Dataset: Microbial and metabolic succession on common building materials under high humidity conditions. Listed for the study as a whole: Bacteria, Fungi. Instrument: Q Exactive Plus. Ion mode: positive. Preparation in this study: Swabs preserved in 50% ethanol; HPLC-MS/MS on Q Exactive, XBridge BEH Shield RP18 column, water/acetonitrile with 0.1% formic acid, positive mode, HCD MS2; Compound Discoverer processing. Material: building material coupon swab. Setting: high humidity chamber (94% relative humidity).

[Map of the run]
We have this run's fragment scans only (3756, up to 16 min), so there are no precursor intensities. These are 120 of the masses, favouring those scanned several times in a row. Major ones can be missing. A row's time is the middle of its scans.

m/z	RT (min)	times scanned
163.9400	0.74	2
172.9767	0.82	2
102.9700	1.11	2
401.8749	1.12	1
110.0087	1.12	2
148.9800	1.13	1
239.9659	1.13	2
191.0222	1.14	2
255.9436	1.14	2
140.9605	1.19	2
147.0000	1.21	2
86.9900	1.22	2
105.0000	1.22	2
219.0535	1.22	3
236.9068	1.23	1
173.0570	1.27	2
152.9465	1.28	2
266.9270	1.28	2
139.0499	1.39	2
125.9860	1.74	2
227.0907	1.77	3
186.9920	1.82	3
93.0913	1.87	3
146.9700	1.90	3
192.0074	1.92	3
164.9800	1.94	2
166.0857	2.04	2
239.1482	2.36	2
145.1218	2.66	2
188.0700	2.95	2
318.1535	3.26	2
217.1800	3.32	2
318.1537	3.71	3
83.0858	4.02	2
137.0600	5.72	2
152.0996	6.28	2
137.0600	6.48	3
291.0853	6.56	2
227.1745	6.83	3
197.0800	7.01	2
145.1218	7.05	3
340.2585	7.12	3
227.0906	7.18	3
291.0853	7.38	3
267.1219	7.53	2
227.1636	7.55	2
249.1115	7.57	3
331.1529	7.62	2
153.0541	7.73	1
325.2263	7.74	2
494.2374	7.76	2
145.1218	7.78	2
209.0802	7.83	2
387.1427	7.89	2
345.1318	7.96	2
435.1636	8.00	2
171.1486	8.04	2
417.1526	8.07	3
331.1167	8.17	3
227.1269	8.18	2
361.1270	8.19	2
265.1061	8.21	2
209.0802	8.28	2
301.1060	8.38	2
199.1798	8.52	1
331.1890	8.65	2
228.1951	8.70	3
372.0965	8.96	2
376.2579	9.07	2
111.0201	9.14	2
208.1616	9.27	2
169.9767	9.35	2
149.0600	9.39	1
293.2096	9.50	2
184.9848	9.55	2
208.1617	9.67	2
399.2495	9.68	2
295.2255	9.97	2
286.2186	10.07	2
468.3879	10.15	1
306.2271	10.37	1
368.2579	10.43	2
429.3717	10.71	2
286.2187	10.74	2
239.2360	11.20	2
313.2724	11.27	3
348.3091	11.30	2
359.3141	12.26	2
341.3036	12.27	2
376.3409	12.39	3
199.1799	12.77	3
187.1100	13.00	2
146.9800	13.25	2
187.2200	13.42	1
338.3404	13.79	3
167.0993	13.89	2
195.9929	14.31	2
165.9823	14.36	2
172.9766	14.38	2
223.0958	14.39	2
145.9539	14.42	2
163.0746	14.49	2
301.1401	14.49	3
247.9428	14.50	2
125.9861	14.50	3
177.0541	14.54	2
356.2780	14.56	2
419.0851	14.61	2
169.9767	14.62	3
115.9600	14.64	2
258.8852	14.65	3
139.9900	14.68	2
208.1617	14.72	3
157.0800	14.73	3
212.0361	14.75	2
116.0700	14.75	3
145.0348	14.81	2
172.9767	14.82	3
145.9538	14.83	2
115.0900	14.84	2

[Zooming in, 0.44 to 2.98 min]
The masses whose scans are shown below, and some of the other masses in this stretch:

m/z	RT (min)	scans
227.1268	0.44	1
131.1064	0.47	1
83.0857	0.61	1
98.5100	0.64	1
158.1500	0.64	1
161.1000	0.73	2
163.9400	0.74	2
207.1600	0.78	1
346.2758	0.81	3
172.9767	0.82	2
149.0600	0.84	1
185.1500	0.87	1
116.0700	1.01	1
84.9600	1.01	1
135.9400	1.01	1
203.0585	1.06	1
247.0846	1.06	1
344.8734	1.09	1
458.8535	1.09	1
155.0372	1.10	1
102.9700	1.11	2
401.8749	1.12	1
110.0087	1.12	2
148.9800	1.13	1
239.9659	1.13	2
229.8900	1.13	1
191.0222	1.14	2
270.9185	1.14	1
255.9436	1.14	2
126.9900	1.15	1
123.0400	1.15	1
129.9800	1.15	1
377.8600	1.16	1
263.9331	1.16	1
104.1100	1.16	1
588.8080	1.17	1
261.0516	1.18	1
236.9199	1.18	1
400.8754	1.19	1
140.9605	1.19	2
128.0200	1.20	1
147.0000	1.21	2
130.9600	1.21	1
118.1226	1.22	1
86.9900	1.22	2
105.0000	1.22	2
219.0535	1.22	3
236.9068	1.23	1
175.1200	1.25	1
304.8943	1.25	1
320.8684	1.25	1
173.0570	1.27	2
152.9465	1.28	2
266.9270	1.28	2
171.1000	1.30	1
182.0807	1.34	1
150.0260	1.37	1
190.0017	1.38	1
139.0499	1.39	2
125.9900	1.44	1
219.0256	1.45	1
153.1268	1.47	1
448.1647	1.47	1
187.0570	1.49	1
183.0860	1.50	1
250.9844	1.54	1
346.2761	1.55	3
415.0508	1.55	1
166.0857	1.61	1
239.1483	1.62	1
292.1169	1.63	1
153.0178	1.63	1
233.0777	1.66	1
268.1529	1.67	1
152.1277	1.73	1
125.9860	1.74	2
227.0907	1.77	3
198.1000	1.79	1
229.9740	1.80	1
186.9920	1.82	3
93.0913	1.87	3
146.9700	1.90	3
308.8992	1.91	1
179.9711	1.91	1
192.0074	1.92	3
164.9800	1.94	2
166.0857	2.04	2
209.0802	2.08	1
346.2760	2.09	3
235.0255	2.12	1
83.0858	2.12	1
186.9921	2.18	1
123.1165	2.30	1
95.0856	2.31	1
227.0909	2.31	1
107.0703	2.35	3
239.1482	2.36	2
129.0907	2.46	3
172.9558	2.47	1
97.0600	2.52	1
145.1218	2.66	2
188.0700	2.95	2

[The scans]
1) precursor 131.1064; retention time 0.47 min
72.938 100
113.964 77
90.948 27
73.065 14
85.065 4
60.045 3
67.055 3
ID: C7H15O2+; most likely C7H14O2 as [M+H]+. No structure assigned. Some main peaks are unassigned, so the spectrum may be mixed.

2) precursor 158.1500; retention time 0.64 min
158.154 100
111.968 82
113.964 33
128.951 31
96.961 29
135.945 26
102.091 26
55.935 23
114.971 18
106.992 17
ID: Unknown.

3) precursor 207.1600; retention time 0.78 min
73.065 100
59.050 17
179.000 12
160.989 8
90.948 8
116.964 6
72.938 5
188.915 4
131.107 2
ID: Low-mass fragments fit 73.065 C4H9O+, 59.050 C3H7O+.

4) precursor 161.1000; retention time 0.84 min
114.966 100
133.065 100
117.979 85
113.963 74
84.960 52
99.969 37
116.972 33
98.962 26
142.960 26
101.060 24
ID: No annotation.

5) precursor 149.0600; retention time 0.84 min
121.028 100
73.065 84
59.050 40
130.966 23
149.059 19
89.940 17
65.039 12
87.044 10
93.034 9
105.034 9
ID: Ion formula C9H9O2+; adduct and structure open.

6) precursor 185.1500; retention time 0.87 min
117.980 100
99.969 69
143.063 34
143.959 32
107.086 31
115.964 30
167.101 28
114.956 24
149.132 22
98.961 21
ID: No confident match or formula.

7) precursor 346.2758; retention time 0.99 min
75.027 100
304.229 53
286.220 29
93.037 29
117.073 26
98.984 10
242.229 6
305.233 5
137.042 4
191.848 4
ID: Neutral losses: C3H6 to 304.229. Candidate ion formulas, none certain: C19H40NO2S+, score 0.11.

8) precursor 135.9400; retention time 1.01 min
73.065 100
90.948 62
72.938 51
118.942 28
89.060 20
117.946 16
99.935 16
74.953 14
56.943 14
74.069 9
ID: No annotation.

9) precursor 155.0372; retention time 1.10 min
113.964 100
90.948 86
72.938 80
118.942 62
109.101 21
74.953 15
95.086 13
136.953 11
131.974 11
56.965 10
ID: Unassigned.

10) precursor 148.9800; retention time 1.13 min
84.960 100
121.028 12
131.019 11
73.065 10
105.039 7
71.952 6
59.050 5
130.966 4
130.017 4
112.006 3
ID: Unknown.

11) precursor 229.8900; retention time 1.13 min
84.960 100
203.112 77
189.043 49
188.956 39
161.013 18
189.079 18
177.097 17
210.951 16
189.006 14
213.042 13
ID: Unknown.

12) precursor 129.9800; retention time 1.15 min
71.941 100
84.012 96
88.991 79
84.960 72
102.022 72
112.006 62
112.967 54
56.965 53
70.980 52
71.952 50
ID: Not annotated.

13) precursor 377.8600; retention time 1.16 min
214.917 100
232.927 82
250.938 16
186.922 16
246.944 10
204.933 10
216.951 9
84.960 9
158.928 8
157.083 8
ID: Reads as inorganic or metal-containing ion. (p = 0.80)

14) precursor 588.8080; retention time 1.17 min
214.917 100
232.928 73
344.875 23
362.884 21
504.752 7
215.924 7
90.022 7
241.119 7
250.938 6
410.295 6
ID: Reads as inorganic or metal-containing ion. (p = 0.80)

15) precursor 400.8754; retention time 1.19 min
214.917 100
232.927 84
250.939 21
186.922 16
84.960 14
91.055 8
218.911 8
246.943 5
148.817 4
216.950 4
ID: Reads as inorganic or metal-containing ion. (p = 0.80)

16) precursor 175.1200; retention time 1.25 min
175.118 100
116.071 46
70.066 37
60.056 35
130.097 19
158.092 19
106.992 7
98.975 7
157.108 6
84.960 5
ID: Low-mass fragments fit 158.092 C6H12N3O2+, 130.097 C5H12N3O+, 116.071 C5H10NO2+, 70.066 C4H8N+.

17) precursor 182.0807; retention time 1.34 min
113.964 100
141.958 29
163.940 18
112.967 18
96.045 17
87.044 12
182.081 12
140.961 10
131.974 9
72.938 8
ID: Ion formula C9H12NO3+; adduct and structure open. This scan alone may not settle the call. Some main peaks are unassigned, so the spectrum may be mixed.

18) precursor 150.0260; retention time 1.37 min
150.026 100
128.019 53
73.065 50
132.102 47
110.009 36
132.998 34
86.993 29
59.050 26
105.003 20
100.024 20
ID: Unassigned.

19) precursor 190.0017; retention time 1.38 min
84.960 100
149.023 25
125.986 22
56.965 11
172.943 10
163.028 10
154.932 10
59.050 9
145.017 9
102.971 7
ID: Probably not a sample metabolite as such: calcium adduct ion, CaC4H8NO5+. (p = 0.68)

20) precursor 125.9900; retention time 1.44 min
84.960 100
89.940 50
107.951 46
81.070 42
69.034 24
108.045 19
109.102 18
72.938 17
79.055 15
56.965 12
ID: Reads as inorganic or metal-containing ion. This scan alone may not settle the call. (p = 0.78)

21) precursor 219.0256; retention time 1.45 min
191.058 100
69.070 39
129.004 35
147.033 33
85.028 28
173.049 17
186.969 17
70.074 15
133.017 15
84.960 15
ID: C6H12KO6+; most likely C6H12O6 as [M+K]+. No structure assigned. Some main peaks are unassigned, so the spectrum may be mixed.

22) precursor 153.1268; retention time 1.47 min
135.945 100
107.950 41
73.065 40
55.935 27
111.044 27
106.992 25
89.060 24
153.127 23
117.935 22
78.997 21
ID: C10H17O+; most likely C10H16O as [M+H]+. No structure assigned. Some main peaks are unassigned, so the spectrum may be mixed.

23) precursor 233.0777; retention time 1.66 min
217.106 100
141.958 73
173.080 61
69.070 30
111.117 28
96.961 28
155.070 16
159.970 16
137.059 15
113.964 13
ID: Ion formula C11H14NaO4+; adduct and structure open. This ion alone may not settle the call. Some main peaks are unassigned, so the spectrum may be mixed.

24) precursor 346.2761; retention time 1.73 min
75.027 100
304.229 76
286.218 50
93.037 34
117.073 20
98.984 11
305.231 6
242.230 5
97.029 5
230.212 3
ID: Neutral losses: C3H6 to 304.229. Candidate ion formulas, none certain: C19H40NO2S+, score 0.25.

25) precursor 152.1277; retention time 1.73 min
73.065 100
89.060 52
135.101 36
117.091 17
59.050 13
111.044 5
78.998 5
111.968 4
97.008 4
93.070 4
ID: Tentatively 2-(2-Ethoxyethoxy)ethanol, CCOCCOCCO or a related isomer (C6H14O3, [M+NH4]+). (p = 0.51). Likely class: Organooxygen compounds.
Possible structures for C6H14O3 [M+NH4]+ (probability): 2-(2-Ethoxyethoxy)ethanol, CCOCCOCCO: 39% | not listed: 61%
Peak formulas, by exact mass: 135.101: C6H15O3+ loss of NH3 | 117.091: C6H13O2+ loss of H2O + NH3 | 89.060: C4H9O2+ | 73.065: C4H9O+ | 59.050: C3H7O+

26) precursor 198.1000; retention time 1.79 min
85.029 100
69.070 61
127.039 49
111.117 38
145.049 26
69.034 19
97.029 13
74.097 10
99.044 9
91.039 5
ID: Low-mass fragments fit 74.097 C4H12N+, 69.070 C5H9+.

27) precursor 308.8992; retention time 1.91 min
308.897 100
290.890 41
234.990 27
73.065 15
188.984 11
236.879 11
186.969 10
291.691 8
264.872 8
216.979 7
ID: Reads as inorganic or metal-containing ion. (p = 0.65)

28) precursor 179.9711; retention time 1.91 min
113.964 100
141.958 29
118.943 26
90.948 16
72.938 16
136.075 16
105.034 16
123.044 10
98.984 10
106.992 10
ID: Reads as inorganic or metal-containing ion. (p = 0.80)

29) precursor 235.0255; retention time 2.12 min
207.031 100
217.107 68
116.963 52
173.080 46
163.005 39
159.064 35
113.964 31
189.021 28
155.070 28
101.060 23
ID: Probably not a sample metabolite as such: iron adduct ion, FeC7H15O5+. (p = 0.90)

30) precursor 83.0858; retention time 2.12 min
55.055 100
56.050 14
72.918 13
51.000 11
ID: Ion formula C6H11+; adduct and structure open. This scan alone may not settle the call. (p = 0.98).
Possible structures for C6H12O [M+H-H2O]+ (probability): 3-Hexen-1-ol, CCC=CCCO: 33% | 1-hexen-3-ol, C=CC(O)CCC: 7% | Cyclohexanol, OC1CCCCC1: 6% | not listed: 54%
Peak formulas, by exact mass: 55.055: C4H7+ loss of C2H4

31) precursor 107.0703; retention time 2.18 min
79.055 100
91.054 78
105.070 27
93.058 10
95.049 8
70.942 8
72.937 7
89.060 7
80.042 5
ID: Ion formula C4H11O3+; adduct and structure open. This scan alone may not settle the call. Some main peaks are unassigned, so the spectrum may be mixed.

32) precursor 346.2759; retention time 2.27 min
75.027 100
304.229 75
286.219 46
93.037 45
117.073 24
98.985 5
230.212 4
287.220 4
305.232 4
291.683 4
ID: Neutral losses: C3H6 to 304.229. Candidate ion formulas, none certain: C19H40NO2S+, score 0.20.

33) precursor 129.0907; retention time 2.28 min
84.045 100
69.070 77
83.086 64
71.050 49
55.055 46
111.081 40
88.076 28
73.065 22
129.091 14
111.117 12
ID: C7H13O2+; most likely C7H12O2 as [M+H]+. No structure assigned. (p = 0.91).
Peak formulas, by exact mass: 129.091: precursor | 111.081: C7H11O+ loss of H2O | 83.086: C6H11+ loss of CH2O2 | 73.065: C4H9O+ loss of C3H4O | 71.050: C4H7O+ loss of C3H6O | 69.070: C5H9+ loss of C2H4O2 | 55.055: C4H7+ loss of C3H6O2

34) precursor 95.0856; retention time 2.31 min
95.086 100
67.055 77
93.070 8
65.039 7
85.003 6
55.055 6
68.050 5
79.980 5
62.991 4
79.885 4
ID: C7H11+; most likely C7H12O as [M+H-H2O]+. No structure assigned. This scan alone may not settle the call. (p = 0.82).
Possible structures for C7H12O [M+H-H2O]+ (probability): 2E,4Z-Heptadien-1-ol, CCC=CC=CCO: 19% | not listed: 81%
Peak formulas, by exact mass: 95.086: precursor | 67.055: C5H7+ loss of C2H4 | 65.039: C5H5+ loss of C2H6 | 55.055: C4H7+ loss of C3H4

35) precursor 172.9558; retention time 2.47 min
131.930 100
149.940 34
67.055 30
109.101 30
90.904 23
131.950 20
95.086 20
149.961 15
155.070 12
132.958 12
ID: No confident match or formula.

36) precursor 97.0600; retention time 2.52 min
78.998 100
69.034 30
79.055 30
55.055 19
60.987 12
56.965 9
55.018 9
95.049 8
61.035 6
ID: Not annotated.

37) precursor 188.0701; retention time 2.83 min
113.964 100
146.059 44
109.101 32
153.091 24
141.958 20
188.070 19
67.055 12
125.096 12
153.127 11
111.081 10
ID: Ion formula C11H10NO2+; adduct and structure open. This scan alone may not settle the call. Some main peaks are unassigned, so the spectrum may be mixed.

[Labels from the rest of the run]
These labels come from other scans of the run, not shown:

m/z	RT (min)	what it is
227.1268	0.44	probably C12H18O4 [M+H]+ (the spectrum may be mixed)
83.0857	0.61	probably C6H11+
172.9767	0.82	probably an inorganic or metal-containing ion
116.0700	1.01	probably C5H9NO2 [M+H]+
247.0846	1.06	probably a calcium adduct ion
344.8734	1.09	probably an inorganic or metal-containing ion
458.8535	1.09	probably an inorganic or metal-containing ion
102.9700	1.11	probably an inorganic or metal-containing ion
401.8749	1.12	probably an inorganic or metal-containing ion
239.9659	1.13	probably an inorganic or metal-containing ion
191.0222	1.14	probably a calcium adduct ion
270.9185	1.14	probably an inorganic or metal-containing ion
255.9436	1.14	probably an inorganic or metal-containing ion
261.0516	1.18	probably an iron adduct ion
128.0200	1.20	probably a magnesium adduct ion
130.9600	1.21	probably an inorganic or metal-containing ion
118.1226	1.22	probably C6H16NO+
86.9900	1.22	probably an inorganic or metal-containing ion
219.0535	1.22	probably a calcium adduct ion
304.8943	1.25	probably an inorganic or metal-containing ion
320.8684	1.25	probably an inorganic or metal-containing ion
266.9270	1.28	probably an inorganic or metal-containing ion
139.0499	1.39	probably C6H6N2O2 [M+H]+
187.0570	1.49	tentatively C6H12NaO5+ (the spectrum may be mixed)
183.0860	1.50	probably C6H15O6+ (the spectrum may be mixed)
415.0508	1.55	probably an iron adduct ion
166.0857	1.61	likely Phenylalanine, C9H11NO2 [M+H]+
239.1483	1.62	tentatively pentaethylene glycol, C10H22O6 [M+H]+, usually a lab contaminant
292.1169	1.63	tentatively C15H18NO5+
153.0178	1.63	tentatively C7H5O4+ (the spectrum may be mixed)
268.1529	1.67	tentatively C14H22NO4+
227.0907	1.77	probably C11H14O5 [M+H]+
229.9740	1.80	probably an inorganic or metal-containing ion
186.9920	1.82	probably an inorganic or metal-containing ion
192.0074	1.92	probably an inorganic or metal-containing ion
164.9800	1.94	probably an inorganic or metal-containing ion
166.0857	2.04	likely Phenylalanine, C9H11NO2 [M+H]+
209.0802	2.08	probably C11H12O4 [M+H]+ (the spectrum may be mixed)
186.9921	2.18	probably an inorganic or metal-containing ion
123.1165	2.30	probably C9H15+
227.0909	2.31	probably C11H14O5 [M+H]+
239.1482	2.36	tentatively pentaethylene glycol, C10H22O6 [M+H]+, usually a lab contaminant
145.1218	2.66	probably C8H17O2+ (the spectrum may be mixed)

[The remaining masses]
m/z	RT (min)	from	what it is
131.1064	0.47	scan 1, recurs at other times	probably C7H14O2 [M+H]+ (the spectrum may be mixed) (perhaps background, or a peak's tail)
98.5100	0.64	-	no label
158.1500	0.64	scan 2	no label
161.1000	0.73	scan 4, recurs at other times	no label (perhaps background, or a peak's tail)
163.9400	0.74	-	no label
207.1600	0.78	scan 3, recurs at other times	no label (perhaps background, or a peak's tail)
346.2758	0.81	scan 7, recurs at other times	no label (perhaps background, or a peak's tail)
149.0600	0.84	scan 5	probably C9H9O2+
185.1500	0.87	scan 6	no label
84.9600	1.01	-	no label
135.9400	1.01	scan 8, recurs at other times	no label (perhaps background, or a peak's tail)
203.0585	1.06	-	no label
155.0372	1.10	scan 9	no label
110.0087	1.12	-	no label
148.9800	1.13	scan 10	no label
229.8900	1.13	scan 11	no label
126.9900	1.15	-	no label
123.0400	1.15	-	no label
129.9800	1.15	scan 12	no label
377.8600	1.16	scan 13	probably an inorganic or metal-containing ion
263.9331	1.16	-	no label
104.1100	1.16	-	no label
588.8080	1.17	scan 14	probably an inorganic or metal-containing ion
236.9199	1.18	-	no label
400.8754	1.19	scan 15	probably an inorganic or metal-containing ion
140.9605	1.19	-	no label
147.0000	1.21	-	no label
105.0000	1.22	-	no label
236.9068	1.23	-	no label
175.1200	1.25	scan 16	no label
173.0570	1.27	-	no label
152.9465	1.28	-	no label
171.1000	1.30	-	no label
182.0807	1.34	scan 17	probably C9H12NO3+ (the spectrum may be mixed)
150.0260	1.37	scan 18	no label
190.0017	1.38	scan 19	probably a calcium adduct ion
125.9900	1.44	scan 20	probably an inorganic or metal-containing ion
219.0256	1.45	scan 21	probably C6H12O6 [M+K]+ (the spectrum may be mixed)
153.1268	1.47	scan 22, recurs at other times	probably C10H16O [M+H]+ (the spectrum may be mixed) (perhaps background, or a peak's tail)
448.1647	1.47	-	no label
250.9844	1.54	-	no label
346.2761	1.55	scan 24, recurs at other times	no label (perhaps background, or a peak's tail)
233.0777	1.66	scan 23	probably C11H14NaO4+ (the spectrum may be mixed)
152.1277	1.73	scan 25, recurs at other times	tentatively 2-(2-Ethoxyethoxy)ethanol or an isomer, C6H14O3 [M+NH4]+, usually a lab contaminant (perhaps background, or a peak's tail)
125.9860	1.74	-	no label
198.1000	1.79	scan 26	no label
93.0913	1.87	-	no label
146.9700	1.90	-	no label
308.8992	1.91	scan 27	probably an inorganic or metal-containing ion
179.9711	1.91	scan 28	probably an inorganic or metal-containing ion
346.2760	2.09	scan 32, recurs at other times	no label (perhaps background, or a peak's tail)
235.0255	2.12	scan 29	probably an iron adduct ion
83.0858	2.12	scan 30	probably C6H11+
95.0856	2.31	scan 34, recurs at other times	probably C7H12O [M+H-H2O]+ (perhaps background, or a peak's tail)
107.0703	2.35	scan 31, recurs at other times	probably C4H11O3+ (the spectrum may be mixed) (perhaps background, or a peak's tail)
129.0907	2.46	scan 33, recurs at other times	probably C7H12O2 [M+H]+ (perhaps background, or a peak's tail)
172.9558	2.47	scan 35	no label
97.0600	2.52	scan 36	no label
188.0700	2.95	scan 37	probably C11H10NO2+ (the spectrum may be mixed)